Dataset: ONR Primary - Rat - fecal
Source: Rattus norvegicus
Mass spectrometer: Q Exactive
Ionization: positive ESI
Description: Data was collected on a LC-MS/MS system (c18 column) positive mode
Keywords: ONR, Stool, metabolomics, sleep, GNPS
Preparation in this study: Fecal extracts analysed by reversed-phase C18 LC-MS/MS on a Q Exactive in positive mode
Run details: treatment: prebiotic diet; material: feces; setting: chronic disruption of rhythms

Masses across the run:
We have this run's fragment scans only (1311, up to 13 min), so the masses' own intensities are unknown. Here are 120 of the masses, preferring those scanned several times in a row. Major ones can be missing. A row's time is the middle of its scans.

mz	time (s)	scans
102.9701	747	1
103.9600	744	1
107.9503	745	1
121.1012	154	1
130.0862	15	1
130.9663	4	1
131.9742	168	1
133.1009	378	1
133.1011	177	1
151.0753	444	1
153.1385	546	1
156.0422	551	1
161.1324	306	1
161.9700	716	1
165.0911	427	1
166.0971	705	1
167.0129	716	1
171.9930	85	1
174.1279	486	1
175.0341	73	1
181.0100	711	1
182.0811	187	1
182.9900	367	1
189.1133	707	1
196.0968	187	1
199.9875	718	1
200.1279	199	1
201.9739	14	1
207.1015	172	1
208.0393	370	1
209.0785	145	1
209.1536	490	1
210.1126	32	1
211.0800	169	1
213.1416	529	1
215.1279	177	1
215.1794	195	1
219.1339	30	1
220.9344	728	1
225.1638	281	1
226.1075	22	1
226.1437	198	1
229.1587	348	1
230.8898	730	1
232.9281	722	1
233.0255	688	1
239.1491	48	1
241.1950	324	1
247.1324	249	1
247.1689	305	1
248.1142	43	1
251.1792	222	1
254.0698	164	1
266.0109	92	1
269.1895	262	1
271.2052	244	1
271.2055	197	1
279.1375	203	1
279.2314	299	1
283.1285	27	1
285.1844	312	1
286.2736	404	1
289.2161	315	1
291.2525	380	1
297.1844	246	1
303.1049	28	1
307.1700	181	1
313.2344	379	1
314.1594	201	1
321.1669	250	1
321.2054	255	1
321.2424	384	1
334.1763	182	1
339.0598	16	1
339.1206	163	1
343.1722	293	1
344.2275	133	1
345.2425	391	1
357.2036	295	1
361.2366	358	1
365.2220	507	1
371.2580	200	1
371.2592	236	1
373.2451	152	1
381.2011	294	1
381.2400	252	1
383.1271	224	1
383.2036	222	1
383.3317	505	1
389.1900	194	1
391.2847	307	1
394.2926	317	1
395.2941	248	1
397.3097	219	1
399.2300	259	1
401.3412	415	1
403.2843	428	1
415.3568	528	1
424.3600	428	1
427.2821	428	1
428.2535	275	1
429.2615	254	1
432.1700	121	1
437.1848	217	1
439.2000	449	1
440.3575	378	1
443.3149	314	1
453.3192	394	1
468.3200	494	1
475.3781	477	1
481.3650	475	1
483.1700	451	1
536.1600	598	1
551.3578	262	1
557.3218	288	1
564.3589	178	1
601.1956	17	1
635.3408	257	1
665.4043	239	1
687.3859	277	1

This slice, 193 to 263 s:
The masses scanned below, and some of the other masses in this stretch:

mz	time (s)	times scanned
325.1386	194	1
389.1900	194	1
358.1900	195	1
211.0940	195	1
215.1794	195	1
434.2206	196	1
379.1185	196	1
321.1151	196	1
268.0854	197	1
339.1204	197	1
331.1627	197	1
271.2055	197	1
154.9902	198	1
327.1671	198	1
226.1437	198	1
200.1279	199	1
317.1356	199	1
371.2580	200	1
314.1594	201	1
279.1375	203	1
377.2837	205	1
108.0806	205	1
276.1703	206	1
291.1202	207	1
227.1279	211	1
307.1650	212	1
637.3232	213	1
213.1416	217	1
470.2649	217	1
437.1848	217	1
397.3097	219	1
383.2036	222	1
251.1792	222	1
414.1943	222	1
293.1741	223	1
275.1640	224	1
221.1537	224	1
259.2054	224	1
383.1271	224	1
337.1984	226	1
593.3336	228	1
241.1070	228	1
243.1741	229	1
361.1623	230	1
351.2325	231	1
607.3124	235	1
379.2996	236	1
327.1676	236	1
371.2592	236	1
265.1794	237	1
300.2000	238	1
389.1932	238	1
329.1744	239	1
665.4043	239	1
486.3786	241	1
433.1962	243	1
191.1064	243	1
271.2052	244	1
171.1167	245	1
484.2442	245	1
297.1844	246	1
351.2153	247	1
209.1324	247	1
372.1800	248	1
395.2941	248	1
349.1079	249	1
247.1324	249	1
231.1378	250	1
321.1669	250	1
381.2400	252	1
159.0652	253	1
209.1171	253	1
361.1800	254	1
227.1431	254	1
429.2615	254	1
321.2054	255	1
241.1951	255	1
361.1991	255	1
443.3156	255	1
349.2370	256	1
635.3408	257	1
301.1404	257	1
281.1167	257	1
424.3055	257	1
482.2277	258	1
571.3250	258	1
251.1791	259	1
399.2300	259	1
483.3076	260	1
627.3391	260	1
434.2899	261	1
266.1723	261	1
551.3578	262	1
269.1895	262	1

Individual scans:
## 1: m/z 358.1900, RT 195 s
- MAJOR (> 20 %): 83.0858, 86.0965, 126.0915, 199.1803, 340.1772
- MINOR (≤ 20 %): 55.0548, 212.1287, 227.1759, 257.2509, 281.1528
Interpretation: By mass alone: 126.0915 C7H12NO+, 86.0965 C5H12N+, 83.0858 C6H11+, 55.0548 C4H7+.

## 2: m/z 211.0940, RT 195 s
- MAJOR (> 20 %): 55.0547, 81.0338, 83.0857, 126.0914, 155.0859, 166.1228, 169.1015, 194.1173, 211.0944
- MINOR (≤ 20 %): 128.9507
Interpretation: Tentative composition C9H16NaO4+.

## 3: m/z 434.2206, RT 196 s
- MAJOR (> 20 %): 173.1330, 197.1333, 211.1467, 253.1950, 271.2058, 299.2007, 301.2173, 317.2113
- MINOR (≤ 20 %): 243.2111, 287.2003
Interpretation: By mass alone: 173.1330 C13H17+.

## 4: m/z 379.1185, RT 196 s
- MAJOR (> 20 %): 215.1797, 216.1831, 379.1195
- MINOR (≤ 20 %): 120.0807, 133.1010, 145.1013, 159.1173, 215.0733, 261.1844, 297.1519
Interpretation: C17H24NaO6S+; most likely C17H24O6S as [M+Na]+. No structure assigned. Another ion of the same compound would help confirm this. (p = 0.86).
Peaks:
133.1010 = C10H13+
145.1013 = C11H13+
159.1173 = C12H15+
215.0733 = C10H15O3S+
215.1797 = C16H23+
379.1195 = C17H24NaO6S+ precursor

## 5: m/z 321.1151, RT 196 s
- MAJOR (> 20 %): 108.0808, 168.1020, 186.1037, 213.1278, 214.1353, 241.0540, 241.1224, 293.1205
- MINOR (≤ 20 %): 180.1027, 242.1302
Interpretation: Precursor loses CO to 293.1205. By mass alone: 108.0808 C7H10N+.

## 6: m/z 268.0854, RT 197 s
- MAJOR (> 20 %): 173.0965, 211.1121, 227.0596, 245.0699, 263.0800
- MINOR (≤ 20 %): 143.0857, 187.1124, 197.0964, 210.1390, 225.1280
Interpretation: Likely calcium adduct ion: CaC11H18NO4+. (p = 0.61)

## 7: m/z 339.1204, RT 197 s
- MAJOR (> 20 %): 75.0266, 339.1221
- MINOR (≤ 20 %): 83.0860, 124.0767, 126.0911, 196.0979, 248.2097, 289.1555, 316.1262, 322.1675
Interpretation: Ion formula C18H20NaO5+; adduct and structure open. Another ion of the same compound would help confirm this.

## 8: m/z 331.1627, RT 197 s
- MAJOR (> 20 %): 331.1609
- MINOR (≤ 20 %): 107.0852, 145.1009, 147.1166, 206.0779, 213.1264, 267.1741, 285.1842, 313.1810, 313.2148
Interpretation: By mass alone: 147.1166 C11H15+, 145.1009 C11H13+, 107.0852 C8H11+.

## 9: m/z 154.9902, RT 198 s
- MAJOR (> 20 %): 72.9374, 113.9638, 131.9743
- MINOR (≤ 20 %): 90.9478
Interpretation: Likely inorganic or metal-containing ion. (p = 0.80)

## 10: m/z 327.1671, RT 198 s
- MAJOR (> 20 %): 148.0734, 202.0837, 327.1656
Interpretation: Tentative composition C17H24N2NaO3+. (p = 0.76).
Peaks:
148.0734 = C7H11NNaO+
202.0837 = C10H13NNaO2+
327.1656 = C17H24N2NaO3+ precursor

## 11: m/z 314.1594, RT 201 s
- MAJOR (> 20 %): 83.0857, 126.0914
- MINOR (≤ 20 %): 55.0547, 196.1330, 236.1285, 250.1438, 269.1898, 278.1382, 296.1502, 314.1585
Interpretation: Ion formula C15H24NO6+; adduct and structure open. A better scan would help confirm this. (p = 0.93).
Peaks:
55.0547 = C4H7+
83.0857 = C6H11+
126.0914 = C7H12NO+
196.1330 = C11H18NO2+
236.1285 = C13H18NO3+ loss of C2H6O3
250.1438 = C14H20NO3+ loss of CH2O2 + H2O
278.1382 = C15H20NO4+ loss of 2 H2O
296.1502 = C15H22NO5+ loss of H2O
314.1585 = C15H24NO6+ precursor

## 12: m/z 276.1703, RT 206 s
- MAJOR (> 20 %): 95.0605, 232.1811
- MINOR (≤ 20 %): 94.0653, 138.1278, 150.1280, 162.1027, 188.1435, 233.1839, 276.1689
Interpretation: Ion formula C15H22N3O2+; adduct and structure open. (p = 0.95).
Structure candidates for C15H21N3O2 [M+H]+, most likely first:
CCCCCc1cccn1C(Cc1cnc[nH]1)C(=O)O (in silico): 12%
something else: 88%
Peaks:
94.0653 = C6H8N+
95.0605 = C5H7N2+
138.1278 = C9H16N+
150.1280 = C10H16N+
162.1027 = C9H12N3+
188.1435 = C13H18N+ loss of C2H4N2O2
232.1811 = C14H22N3+ loss of CO2
276.1689 = C15H22N3O2+ precursor

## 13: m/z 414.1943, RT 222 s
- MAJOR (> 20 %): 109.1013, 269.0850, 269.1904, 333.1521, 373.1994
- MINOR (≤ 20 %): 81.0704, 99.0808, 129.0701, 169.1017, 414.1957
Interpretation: C20H32NO6S+; most likely C20H28O6S as [M+NH4]+. No structure assigned. (p = 0.93).
Peaks:
81.0704 = C6H9+
99.0808 = C6H11O+
109.1013 = C8H13+
129.0701 = C10H9+
169.1017 = C13H13+
269.0850 = C13H17O4S+
269.1904 = C19H25O+
333.1521 = C19H25O3S+
414.1957 = C20H32NO6S+ precursor

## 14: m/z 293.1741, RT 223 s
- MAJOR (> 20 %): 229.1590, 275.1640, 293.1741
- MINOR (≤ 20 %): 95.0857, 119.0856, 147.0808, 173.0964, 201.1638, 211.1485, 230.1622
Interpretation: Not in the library, but it fragments like 8-hydroxy-4-(propan-2-ylidene)-10-oxatricyclo[7.2.1.01,5]dodecane-8-carboxylic acid (CC(C)=C1CCC23COC(C2)C(O)(C(=O)O)CCC13) offset by +26.0157 = +C2H2. Ion C17H25O4+, neutral C17H24O4. The link is tentative.
Peaks:
95.0857 = C7H11+
119.0856 = C9H11+
147.0808 = C10H11O+
173.0964 = C12H13O+
201.1638 = C15H21+ loss of C2H4O4
211.1485 = C16H19+
229.1590 = C16H21O+ loss of CH2O2 + H2O
275.1640 = C17H23O3+ loss of H2O
293.1741 = C17H25O4+ precursor

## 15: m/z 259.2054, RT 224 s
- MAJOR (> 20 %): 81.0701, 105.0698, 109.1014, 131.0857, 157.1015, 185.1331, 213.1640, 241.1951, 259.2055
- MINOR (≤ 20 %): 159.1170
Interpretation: Ion formula C18H27O+; adduct and structure open. (p = 1.00).
Peaks:
81.0701 = C6H9+
105.0698 = C8H9+
109.1014 = C8H13+
131.0857 = C10H11+
157.1015 = C12H13+
159.1170 = C12H15+
185.1331 = C14H17+ loss of C4H10O
213.1640 = C16H21+ loss of C2H6O
241.1951 = C18H25+ loss of H2O
259.2055 = C18H27O+ precursor

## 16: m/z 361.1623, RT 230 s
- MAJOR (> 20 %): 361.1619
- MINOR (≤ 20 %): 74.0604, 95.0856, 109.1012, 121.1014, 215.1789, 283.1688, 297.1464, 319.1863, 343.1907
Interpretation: Tentative composition C18H26NaO6+. Another ion of the same compound would help confirm this.

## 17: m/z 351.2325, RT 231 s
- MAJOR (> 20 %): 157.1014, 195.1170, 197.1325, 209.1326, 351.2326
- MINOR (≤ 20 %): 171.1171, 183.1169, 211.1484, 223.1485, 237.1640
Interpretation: Ion formula C24H31O2+; adduct and structure open. (p = 0.96).
Peaks:
157.1014 = C12H13+
171.1171 = C13H15+
183.1169 = C14H15+
195.1170 = C15H15+
197.1325 = C15H17+
209.1326 = C16H17+
211.1484 = C16H19+
223.1485 = C17H19+
237.1640 = C18H21+
351.2326 = C24H31O2+ precursor

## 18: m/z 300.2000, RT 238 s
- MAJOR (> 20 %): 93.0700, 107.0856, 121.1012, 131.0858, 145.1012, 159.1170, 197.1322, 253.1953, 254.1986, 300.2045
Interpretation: By mass alone: 121.1012 C9H13+, 107.0856 C8H11+, 93.0700 C7H9+.

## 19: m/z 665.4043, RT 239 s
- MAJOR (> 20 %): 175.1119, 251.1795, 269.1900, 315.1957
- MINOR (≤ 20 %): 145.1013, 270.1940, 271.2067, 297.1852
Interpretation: Ion formula C40H57O8+; adduct and structure open. (p = 0.94).
Peaks:
145.1013 = C11H13+
175.1119 = C12H15O+
251.1795 = C19H23+
269.1900 = C19H25O+
271.2067 = C19H27O+
297.1852 = C20H25O2+
315.1957 = C20H27O3+

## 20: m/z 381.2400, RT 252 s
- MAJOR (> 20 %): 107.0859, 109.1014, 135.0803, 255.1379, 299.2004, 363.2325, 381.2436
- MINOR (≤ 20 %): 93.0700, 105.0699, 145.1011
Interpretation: Tentative composition C25H33O3+. (p = 0.88).
Peaks:
93.0700 = C7H9+
105.0699 = C8H9+
107.0859 = C8H11+
109.1014 = C8H13+
135.0803 = C9H11O+
145.1011 = C11H13+
255.1379 = C17H19O2+
299.2004 = C20H27O2+ loss of C5H6O
363.2325 = C25H31O2+ loss of H2O
381.2436 = C25H33O3+ precursor

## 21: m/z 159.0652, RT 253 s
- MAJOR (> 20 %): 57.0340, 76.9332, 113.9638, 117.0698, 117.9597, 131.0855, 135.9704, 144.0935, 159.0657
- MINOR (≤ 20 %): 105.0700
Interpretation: Tentative composition C7H11O4+. A better scan would help confirm this.

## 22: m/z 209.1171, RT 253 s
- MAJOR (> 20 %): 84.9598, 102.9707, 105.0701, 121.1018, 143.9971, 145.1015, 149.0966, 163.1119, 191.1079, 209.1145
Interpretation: Ion formula C12H17O3+; adduct and structure open. (p = 1.00).
Peaks:
105.0701 = C8H9+
121.1018 = C9H13+ loss of C3H4O3
145.1015 = C11H13+ loss of CH2O2 + H2O
149.0966 = C10H13O+ loss of C2H4O2
163.1119 = C11H15O+ loss of CH2O2

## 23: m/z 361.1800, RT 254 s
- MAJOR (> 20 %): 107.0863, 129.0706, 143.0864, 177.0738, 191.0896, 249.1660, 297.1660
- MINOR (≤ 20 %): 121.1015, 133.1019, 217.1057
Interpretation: Tentative composition C24H25O3+. Possibly formed in the source.

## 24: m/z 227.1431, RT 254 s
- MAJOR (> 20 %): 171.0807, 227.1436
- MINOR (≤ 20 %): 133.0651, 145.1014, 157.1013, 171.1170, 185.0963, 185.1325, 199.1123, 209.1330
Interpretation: Ion formula C16H19O+; adduct and structure open. (p = 1.00).
Peaks:
133.0651 = C9H9O+ loss of C7H10
145.1014 = C11H13+ loss of C5H6O
157.1013 = C12H13+ loss of C4H6O
171.0807 = C12H11O+ loss of C4H8
171.1170 = C13H15+ loss of C3H4O
185.0963 = C13H13O+ loss of C3H6
185.1325 = C14H17+ loss of C2H2O
199.1123 = C14H15O+ loss of C2H4
209.1330 = C16H17+ loss of H2O
227.1436 = C16H19O+ precursor

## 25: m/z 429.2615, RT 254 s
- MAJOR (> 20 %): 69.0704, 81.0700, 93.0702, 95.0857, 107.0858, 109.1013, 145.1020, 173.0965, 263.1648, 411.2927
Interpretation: By mass alone: 145.1020 C11H13+, 109.1013 C8H13+, 107.0858 C8H11+, 95.0857 C7H11+, 93.0702 C7H9+, 81.0700 C6H9+, 69.0704 C5H9+.

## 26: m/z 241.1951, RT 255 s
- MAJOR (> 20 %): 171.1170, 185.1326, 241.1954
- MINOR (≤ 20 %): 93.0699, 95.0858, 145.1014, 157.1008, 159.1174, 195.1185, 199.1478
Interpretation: Ion formula C18H25+; adduct and structure open. A better scan would help confirm this. (p = 0.98).
Structure candidates for C18H28O2 [M+H-2H2O]+, most likely first:
Bolandiol, CC12CCC3C4CCC(O)C=C4CCC3C1CCC2O: 13%
something else: 87%
Peaks:
93.0699 = C7H9+
95.0858 = C7H11+
145.1014 = C11H13+ loss of C7H12
157.1008 = C12H13+ loss of C6H12
159.1174 = C12H15+ loss of C6H10
171.1170 = C13H15+ loss of C5H10
185.1326 = C14H17+ loss of C4H8
199.1478 = C15H19+ loss of C3H6
241.1954 = C18H25+ precursor

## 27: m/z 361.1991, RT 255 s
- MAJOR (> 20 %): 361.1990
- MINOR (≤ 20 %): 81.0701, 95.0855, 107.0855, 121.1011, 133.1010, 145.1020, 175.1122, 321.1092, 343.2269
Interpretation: Tentative composition C19H30NaO5+. A better scan would help confirm this.

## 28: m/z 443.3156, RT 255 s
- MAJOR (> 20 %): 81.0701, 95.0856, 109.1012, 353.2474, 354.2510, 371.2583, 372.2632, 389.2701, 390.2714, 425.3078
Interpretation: Ion formula C28H43O4+; adduct and structure open. A better scan would help confirm this. (p = 0.98).
Peaks:
81.0701 = C6H9+
95.0856 = C7H11+
109.1012 = C8H13+
353.2474 = C24H33O2+ loss of C4H10O2
371.2583 = C24H35O3+ loss of C4H8O
389.2701 = C24H37O4+ loss of C4H6

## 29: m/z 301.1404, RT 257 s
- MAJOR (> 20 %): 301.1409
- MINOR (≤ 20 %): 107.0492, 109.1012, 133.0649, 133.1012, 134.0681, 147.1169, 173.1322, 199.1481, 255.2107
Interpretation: C16H22NaO4+; most likely C16H22O4 as [M+Na]+. No structure assigned. (p = 0.80).
Peaks:
107.0492 = C7H7O+
109.1012 = C8H13+
133.0649 = C9H9O+
133.1012 = C10H13+
147.1169 = C11H15+
173.1322 = C13H17+
199.1481 = C15H19+
301.1409 = C16H22NaO4+ precursor

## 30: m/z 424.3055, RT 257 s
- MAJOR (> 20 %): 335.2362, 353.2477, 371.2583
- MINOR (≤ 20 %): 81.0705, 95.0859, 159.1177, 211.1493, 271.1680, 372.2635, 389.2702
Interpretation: [M+NH4]+ of C24H38O5; probably 3-Dehydrocholic acid, CC(CCC(=O)O)C1CCC2C3C(O)CC4CC(=O)CCC4(C)C3CC(O)C12C or a near isomer. (p = 0.85). Likely class: Steroids and steroid derivatives.
Structure candidates for C24H38O5 [M+NH4]+, most likely first:
3-Dehydrocholic acid, CC(CCC(=O)O)C1CCC2C3C(O)CC4CC(=O)CCC4(C)C3CC(O)C12C: 38%
something else: 62%
Peaks:
81.0705 = C6H9+
95.0859 = C7H11+
159.1177 = C12H15+
211.1493 = C16H19+
335.2362 = C24H31O+
353.2477 = C24H33O2+
371.2583 = C24H35O3+ loss of 2 H2O + NH3
389.2702 = C24H37O4+ loss of H2O + NH3

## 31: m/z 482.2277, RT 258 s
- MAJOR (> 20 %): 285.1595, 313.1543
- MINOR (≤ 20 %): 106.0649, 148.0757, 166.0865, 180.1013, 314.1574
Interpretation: Tentative formulas, best first: C26H32N3O6+ 0.29. By mass alone: 106.0649 C7H8N+.

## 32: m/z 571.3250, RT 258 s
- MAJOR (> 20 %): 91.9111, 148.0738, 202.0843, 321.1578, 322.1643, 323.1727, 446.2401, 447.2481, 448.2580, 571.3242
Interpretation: Tentative composition C32H44N4NaO4+. (p = 0.66).
Peaks:
148.0738 = C7H11NNaO+
202.0843 = C10H13NNaO2+
321.1578 = C18H22N2NaO2+
446.2401 = C25H33N3NaO3+
447.2481 = C25H34N3NaO3+•
571.3242 = C32H44N4NaO4+ precursor

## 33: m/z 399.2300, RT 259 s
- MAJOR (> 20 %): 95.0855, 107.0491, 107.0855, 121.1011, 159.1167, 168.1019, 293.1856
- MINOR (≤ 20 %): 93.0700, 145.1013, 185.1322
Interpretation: C23H31N2O4+; most likely C23H30N2O4 as [M+H]+. No structure assigned. A better scan would help confirm this. (p = 0.73).
Peaks:
93.0700 = C7H9+
95.0855 = C7H11+
107.0491 = C7H7O+
107.0855 = C8H11+
121.1011 = C9H13+
145.1013 = C11H13+
159.1167 = C12H15+
168.1019 = C9H14NO2+
185.1322 = C14H17+
293.1856 = C16H25N2O3+

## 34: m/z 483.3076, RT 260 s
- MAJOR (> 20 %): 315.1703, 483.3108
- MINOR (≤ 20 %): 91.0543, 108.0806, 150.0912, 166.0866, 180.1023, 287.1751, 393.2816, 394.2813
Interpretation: Tentative composition C28H44NaO5+. Another ion of the same compound would help confirm this.

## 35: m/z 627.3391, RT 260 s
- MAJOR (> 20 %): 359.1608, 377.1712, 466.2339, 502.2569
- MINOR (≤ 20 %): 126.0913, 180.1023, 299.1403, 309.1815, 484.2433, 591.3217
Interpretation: Tentative composition C33H47N4O8+. (p = 0.63).
Peaks:
126.0913 = C7H12NO+
180.1023 = C10H14NO2+
299.1403 = C17H19N2O3+
309.1815 = C16H25N2O4+
359.1608 = C19H23N2O5+
377.1712 = C19H25N2O6+
466.2339 = C26H32N3O5+
484.2433 = C26H34N3O6+

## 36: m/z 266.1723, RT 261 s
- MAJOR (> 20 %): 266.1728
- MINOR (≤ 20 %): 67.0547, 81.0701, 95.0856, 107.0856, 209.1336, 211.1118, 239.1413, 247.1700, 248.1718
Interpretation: Tentative composition C13H25NNaO3+. Another ion of the same compound would help confirm this.

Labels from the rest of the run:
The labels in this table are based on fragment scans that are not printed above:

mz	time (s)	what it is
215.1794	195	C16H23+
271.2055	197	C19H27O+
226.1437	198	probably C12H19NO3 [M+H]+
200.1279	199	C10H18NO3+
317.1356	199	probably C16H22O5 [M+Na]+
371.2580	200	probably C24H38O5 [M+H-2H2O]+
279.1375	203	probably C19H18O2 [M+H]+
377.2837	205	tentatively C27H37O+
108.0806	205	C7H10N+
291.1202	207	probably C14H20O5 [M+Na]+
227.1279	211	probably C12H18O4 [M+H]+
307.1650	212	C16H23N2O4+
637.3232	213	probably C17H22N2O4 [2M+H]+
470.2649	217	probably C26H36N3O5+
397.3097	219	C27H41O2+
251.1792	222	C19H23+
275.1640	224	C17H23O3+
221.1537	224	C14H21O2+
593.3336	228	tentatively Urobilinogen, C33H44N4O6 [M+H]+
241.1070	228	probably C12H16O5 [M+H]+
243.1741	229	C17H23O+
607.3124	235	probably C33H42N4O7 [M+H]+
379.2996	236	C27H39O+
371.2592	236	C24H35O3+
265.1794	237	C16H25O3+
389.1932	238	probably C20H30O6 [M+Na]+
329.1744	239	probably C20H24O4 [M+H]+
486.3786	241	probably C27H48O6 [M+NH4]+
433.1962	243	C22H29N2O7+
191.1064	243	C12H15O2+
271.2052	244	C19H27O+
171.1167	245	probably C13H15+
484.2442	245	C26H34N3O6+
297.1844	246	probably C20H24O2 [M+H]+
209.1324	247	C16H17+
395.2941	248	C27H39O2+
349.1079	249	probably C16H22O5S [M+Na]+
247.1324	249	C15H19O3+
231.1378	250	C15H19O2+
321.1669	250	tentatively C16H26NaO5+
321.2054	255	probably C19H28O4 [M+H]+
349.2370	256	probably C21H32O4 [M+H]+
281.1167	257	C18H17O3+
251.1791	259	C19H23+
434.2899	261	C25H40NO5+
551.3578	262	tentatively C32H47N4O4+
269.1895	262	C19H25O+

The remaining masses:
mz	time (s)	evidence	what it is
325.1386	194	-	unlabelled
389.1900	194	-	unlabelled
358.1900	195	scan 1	unlabelled
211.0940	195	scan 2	tentatively C9H16NaO4+
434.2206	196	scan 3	unlabelled
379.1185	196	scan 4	probably C17H24O6S [M+Na]+
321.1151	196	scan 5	unlabelled
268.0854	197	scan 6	probably a calcium adduct ion
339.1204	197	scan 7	probably C18H20NaO5+
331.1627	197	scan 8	unlabelled
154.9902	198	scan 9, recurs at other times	probably an inorganic or metal-containing ion (perhaps background, or a peak's tail)
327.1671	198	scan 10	tentatively C17H24N2NaO3+
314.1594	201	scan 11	probably C15H24NO6+
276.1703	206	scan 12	C15H22N3O2+
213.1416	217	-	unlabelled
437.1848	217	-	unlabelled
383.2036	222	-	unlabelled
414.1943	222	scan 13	probably C20H28O6S [M+NH4]+
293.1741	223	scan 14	C17H25O4+
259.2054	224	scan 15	C18H27O+
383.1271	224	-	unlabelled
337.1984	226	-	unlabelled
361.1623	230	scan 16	tentatively C18H26NaO6+
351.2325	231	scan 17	C24H31O2+
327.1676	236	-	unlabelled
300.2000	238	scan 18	unlabelled
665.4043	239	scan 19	C40H57O8+
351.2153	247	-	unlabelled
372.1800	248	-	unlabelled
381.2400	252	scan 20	tentatively C25H33O3+
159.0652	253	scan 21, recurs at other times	tentatively C7H11O4+ (perhaps background, or a peak's tail)
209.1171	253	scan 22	C12H17O3+
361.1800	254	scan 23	tentatively C24H25O3+
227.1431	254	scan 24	C16H19O+
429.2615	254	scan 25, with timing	probably [M+Na]+ of the molecule that gives 424.3055 (likely 3-Dehydrocholic acid or an isomer)
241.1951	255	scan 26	probably C18H25+
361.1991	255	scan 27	tentatively C19H30NaO5+
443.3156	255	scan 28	probably C28H43O4+
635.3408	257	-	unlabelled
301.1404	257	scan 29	probably C16H22O4 [M+Na]+
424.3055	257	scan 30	likely 3-Dehydrocholic acid or an isomer, C24H38O5 [M+NH4]+
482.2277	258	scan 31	unlabelled
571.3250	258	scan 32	tentatively C32H44N4NaO4+
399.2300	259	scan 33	probably C23H30N2O4 [M+H]+
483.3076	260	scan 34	tentatively C28H44NaO5+
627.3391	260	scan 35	tentatively C33H47N4O8+
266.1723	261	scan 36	tentatively C13H25NNaO3+

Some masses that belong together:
- At 257 s, 2 masses probably come from one molecule, likely 3-Dehydrocholic acid or an isomer (C24H38O5): 424.3055 [M+NH4]+ and 429.2615 [M+Na]+.